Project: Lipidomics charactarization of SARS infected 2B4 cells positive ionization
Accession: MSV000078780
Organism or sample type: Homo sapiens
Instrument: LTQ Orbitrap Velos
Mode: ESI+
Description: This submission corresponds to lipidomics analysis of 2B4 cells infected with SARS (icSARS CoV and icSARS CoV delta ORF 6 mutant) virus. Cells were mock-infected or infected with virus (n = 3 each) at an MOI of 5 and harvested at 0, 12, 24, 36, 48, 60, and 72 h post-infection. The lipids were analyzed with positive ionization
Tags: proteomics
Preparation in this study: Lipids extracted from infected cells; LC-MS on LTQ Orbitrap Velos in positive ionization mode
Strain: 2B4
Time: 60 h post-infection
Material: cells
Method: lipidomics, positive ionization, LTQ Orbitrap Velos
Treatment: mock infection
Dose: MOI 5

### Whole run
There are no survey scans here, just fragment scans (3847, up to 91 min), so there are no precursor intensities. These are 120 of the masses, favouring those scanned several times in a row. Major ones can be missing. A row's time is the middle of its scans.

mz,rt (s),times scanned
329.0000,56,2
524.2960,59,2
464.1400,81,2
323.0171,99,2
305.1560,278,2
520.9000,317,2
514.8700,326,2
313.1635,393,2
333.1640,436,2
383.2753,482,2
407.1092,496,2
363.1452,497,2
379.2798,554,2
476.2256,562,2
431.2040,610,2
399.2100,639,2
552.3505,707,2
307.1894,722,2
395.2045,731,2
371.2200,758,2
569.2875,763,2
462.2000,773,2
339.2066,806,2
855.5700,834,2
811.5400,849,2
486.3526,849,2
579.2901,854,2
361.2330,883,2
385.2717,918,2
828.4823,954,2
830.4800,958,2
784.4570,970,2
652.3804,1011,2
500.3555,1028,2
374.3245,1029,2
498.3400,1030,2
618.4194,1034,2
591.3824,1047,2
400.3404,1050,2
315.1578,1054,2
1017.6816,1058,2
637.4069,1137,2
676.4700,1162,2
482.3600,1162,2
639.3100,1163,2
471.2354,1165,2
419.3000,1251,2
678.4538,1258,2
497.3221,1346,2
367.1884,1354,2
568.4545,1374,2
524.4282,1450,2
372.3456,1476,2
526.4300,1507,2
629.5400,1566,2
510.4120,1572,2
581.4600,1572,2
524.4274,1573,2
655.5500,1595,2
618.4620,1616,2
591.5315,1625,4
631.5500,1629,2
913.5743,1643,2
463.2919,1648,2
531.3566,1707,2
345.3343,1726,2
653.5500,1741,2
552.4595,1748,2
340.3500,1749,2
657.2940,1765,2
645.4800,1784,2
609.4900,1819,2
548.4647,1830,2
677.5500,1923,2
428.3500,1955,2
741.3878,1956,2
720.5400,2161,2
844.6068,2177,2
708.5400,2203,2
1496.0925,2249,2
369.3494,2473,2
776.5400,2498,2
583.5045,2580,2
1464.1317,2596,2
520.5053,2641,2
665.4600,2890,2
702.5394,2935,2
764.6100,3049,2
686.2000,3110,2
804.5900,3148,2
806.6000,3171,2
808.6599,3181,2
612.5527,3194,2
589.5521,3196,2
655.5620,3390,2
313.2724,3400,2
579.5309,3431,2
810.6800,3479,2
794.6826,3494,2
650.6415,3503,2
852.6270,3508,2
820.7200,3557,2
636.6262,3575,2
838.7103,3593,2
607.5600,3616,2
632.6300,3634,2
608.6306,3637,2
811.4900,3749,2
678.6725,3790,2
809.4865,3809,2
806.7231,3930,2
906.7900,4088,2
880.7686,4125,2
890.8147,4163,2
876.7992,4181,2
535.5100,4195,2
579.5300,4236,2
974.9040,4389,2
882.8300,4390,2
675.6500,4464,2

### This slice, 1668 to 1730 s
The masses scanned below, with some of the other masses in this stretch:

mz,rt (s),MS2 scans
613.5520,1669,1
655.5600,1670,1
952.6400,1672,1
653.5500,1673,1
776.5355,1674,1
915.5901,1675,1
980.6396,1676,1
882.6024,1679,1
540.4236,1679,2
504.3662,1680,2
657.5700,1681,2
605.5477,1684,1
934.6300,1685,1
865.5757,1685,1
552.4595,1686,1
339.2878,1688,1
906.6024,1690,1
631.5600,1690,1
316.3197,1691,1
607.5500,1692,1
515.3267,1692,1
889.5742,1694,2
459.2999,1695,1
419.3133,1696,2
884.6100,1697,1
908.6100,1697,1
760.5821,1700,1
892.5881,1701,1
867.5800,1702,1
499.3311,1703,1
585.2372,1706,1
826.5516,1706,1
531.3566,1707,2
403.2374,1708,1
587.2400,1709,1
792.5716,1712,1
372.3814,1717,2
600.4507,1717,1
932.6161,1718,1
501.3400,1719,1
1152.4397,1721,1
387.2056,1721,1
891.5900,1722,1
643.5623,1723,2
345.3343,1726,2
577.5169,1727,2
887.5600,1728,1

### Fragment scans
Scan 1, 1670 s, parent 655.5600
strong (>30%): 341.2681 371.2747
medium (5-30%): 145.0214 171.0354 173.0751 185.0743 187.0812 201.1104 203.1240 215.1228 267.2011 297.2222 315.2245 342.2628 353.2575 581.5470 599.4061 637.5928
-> Best ion formula, uncertain: C43H75O4+. A better scan would help confirm this. Much of the strong signal is not assigned to this ion.

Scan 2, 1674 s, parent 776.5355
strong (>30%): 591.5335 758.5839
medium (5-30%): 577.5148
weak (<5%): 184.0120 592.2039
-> PS 35:1, C41H78NO10P, [M+H]+; phosphatidylserine by its class-specific fragments. Only the total of carbons and double bonds is known.
Peak assignments: 591.5335 C38H71O4+ | 577.5148 C37H69O4+

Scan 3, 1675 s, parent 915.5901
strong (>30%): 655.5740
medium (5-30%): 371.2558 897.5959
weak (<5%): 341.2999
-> Likely the lipid PI 40:4 (C49H87O13P, [M+H]+). A better scan would help confirm this. (p = 0.71).
Peak assignments: 655.5740 C40H80O4P+

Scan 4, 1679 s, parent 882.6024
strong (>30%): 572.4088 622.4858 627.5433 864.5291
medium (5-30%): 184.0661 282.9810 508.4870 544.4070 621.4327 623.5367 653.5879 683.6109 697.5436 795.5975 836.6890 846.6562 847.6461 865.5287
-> Best ion formula, uncertain: C45H89NO13P+. This ion alone may not settle the call.

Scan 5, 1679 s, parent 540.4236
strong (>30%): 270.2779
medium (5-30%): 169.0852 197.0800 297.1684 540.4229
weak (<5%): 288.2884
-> Best ion formula, uncertain: C31H58NO6+. A better scan would help confirm this. (p = 0.81).
Peak assignments: 540.4229 precursor | 297.1684 C16H25O5+ | 288.2884 C17H38NO2+ | 270.2779 C17H36NO+ | 197.0800 C10H13O4+ | 169.0852 C9H13O3+

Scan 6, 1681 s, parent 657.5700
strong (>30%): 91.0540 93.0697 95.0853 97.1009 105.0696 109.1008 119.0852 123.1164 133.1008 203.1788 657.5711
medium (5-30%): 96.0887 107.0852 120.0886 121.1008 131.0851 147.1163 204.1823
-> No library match. No confident formula. Small ions: 147.1163 C11H15+, 133.1008 C10H13+, 131.0851 C10H11+, 123.1164 C9H15+, 121.1008 C9H13+, 119.0852 C9H11+, 109.1008 C8H13+, 107.0852 C8H11+, 105.0696 C8H9+, 97.1009 C7H13+, 95.0853 C7H11+, 93.0697 C7H9+, 91.0540 C7H7+. Commonly read as 91.0540 (benzyl or tropylium), though other structures fit.

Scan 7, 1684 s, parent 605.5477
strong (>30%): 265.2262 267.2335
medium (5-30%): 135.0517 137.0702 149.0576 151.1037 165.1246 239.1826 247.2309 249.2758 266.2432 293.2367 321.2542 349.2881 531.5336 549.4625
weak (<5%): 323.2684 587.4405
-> Best ion formula, uncertain: C39H73O4+. A better scan would help confirm this.

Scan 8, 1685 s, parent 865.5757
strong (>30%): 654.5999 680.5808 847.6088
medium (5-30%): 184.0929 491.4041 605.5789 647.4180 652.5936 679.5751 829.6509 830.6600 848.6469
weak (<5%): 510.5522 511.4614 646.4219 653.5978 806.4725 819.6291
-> Best ion formula, uncertain: C45H86O13P+. This ion alone may not settle the call.

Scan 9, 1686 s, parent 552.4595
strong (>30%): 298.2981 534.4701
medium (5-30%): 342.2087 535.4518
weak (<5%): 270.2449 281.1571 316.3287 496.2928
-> Best ion formula, uncertain: C33H62NO5+. A better scan would help confirm this. Much of the strong signal is not assigned to this ion.

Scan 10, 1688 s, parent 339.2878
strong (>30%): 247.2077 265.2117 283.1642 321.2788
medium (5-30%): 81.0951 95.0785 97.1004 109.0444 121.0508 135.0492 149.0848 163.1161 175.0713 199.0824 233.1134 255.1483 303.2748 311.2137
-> Best ion formula, uncertain: C21H39O3+. Much of the strong signal is not assigned to this ion.

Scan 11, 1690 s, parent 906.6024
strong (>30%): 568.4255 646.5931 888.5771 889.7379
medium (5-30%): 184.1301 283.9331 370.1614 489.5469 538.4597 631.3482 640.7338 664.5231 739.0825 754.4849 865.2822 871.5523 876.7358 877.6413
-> Best ion formula, uncertain: C47H89NO13P+. This ion alone may not settle the call.

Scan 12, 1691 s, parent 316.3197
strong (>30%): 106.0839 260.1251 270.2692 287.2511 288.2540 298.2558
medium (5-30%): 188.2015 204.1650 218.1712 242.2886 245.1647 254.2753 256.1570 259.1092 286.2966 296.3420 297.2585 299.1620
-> Best ion formula, uncertain: C19H42NO2+.

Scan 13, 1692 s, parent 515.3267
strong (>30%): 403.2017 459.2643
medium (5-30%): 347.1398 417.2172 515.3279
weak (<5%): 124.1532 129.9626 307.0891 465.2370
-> Ion C31H48O4P+, likely [M+H]+ of C31H47O4P; structure open. (p = 0.84).
Peak assignments: 515.3279 precursor | 459.2643 C27H40O4P+ loss of C4H8 | 417.2172 C24H34O4P+ loss of C7H14 | 403.2017 C23H32O4P+ | 347.1398 C19H24O4P+

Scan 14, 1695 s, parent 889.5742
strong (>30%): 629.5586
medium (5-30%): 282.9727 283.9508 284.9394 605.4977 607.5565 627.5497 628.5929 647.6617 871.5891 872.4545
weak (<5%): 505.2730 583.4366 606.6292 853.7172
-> Likely the lipid PI 38:3 (C47H85O13P, [M+H]+). A better scan would help confirm this. (p = 0.70).
Peak assignments: 629.5586 C38H78O4P+ | 627.5497 C45H71O+ | 605.4977 C34H69O8+

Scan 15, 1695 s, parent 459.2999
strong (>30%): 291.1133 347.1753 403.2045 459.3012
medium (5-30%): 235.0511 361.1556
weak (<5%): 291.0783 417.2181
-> Ion C28H44O3P+, likely [M+H]+ of C28H43O3P; structure open. (p = 0.80). Class: Benzene and substituted derivatives.
Peak assignments: 459.3012 precursor | 347.1753 C20H28O3P+ | 291.1133 C16H20O3P+ | 235.0511 C12H12O3P+
Structure candidates for C28H43O3P [M+H]+, most likely first: bis(2,4-ditert-butylphenyl) hydrogen phosphite, CC(C)(C)c1ccc(OP(O)Oc2ccc(C(C)(C)C)cc2C(C)(C)C)c(C(C)(C)C)c1: 0.24 | CC(C)(C)CC(C)(C)c1ccc(OP(O)Oc2ccc(C(C)(C)CC(C)(C)C)cc2)cc1: 0.05 | bis(3,4-ditert-butylphenyl) hydrogen phosphite, CC(C)(C)c1ccc(OP(O)Oc2ccc(C(C)(C)C)c(C(C)(C)C)c2)cc1C(C)(C)C: 0.05 | bis(4-tert-butylphenyl) 2-ethylhexyl phosphite, CCCCC(CC)COP(Oc1ccc(C(C)(C)C)cc1)Oc1ccc(C(C)(C)C)cc1: 0.04 | bis(2,6-ditert-butylphenyl) hydrogen phosphite, CC(C)(C)c1cccc(C(C)(C)C)c1OP(O)Oc1c(C(C)(C)C)cccc1C(C)(C)C: 0.04 | none of these: 0.58

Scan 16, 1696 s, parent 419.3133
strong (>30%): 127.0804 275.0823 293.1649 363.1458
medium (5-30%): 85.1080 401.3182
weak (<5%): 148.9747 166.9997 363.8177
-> Composition C26H43O4+; not identified further. A better scan would help confirm this. Much of the strong signal is not assigned to this ion.

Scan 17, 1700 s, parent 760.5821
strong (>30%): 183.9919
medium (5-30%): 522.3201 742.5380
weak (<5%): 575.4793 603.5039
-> Best ion formula, uncertain: C42H83NO8P+. (p = 0.55).
Peak assignments: 183.9919 C7H5O4P+•

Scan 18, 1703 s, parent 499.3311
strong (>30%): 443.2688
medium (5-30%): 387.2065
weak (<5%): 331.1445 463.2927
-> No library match. Ranked ion formulas (unconfirmed): C31H48O3P+, score 0.11. Neutral losses: C4H8 to 443.2688.

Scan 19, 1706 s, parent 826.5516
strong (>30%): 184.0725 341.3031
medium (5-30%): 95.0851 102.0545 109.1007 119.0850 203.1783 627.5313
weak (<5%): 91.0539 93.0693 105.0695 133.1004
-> Ion C45H81NO10P+, likely [M+H]+ of C45H80NO10P; structure open. A better scan would help confirm this. (p = 0.79).
Peak assignments: 627.5313 C41H71O4+ | 341.3031 C21H41O3+ | 203.1783 C15H23+ | 184.0725 C5H15NO4P+ | 133.1004 C10H13+ | 119.0850 C9H11+ | 109.1007 C8H13+ | 102.0545 C4H8NO2+ | 95.0851 C7H11+
Structure candidates for C45H80NO10P [M+H]+, most likely first: CCCCCC=CCC=CCC=CCC=CCCCC(=O)OC(COC(=O)CCCCCCCCCCCCCCCCC)COP(=O)(O)OCCNCC(=O)O: 0.18 | none of these: 0.82

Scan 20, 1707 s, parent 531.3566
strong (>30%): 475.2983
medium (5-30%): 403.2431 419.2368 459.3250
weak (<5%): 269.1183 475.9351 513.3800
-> Best ion formula, uncertain: C32H52O4P+. A better scan would help confirm this.

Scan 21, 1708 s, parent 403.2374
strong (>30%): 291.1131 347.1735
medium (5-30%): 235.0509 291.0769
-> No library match. Ranked ion formulas (unconfirmed): C21H36N2NaO2S+, score 0.09.

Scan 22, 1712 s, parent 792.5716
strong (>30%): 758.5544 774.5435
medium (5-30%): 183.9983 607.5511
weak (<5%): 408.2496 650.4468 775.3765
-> Best ion formula, uncertain: C42H83NO10P+. A better scan would help confirm this.

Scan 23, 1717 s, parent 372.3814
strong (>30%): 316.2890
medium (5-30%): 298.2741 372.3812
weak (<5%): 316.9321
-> Composition C23H50NO2+; not identified further. A better scan would help confirm this. Much of the strong signal is not assigned to this ion.

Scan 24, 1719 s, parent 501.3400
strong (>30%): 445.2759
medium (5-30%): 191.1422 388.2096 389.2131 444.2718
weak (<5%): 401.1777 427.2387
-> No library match. Ranked ion formulas (unconfirmed): C27H49O8+, score 0.39.

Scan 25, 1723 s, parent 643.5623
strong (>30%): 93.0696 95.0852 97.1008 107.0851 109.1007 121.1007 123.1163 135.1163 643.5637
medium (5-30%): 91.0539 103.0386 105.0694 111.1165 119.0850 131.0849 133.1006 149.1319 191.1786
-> Best ion formula, uncertain: C42H75O4+.
Peak assignments: 643.5637 precursor | 191.1786 C14H23+ | 149.1319 C11H17+ | 135.1163 C10H15+ | 133.1006 C10H13+ | 131.0849 C10H11+ | 123.1163 C9H15+ | 121.1007 C9H13+ | 119.0850 C9H11+ | 111.1165 C8H15+ | 109.1007 C8H13+ | 107.0851 C8H11+ | 105.0694 C8H9+ | 103.0386 C4H7O3+ | 97.1008 C7H13+ | 95.0852 C7H11+ | 93.0696 C7H9+ | 91.0539 C7H7+

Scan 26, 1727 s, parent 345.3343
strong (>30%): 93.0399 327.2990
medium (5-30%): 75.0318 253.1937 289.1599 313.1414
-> Best ion formula, uncertain: C21H45O3+. A better scan would help confirm this. Much of the strong signal is not assigned to this ion.

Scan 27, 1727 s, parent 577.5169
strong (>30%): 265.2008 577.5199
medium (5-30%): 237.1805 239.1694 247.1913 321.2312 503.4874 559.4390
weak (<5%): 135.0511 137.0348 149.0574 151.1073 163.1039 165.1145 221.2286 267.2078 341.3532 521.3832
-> Composition C37H69O4+; not identified further. A better scan would help confirm this.

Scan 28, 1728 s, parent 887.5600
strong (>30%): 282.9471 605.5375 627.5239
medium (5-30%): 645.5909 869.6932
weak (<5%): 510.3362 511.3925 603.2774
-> Best ion formula, uncertain: C47H84O13P+. This ion alone may not settle the call. (p = 0.64).
Peak assignments: 282.9471 C6H4O11P+

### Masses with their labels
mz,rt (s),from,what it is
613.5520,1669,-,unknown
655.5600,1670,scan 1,tentatively C43H75O4+ (the spectrum may be mixed)
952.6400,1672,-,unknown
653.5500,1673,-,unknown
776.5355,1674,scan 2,"PS 35:1, C41H78NO10P [M+H]+"
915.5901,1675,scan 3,"likely PI 40:4, C49H87O13P [M+H]+"
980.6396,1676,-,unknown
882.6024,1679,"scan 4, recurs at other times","tentatively C45H89NO13P+ (perhaps background, or a peak's tail)"
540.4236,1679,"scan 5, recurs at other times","tentatively C31H58NO6+ (perhaps background, or a peak's tail)"
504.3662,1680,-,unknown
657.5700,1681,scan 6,unknown
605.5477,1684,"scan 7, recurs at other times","tentatively C39H73O4+ (perhaps background, or a peak's tail)"
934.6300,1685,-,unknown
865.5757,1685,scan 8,tentatively C45H86O13P+
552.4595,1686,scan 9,tentatively C33H62NO5+ (the spectrum may be mixed)
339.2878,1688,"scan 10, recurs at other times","tentatively C21H39O3+ (the spectrum may be mixed) (perhaps background, or a peak's tail)"
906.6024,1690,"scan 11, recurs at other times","tentatively C47H89NO13P+ (perhaps background, or a peak's tail)"
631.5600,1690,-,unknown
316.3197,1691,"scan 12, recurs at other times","tentatively C19H42NO2+ (perhaps background, or a peak's tail)"
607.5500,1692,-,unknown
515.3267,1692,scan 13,probably C31H47O4P [M+H]+
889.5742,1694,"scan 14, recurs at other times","likely PI 38:3, C47H85O13P [M+H]+ (perhaps background, or a peak's tail)"
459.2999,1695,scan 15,probably C28H43O3P [M+H]+
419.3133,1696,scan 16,probably C26H43O4+ (the spectrum may be mixed)
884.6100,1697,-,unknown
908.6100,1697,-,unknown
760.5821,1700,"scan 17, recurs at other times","tentatively C42H83NO8P+ (perhaps background, or a peak's tail)"
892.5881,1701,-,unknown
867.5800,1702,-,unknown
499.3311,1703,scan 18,unknown
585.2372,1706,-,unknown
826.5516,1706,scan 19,probably C45H80NO10P [M+H]+
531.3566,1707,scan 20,tentatively C32H52O4P+
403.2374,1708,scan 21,unknown
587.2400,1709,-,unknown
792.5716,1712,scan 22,tentatively C42H83NO10P+
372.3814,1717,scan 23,probably C23H50NO2+ (the spectrum may be mixed)
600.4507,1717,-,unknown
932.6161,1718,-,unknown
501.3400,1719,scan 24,unknown
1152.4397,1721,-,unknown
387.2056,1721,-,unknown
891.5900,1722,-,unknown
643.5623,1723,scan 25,tentatively C42H75O4+
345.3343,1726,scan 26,tentatively C21H45O3+ (the spectrum may be mixed)
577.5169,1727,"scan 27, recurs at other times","probably C37H69O4+ (perhaps background, or a peak's tail)"
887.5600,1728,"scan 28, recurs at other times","tentatively C47H84O13P+ (perhaps background, or a peak's tail)"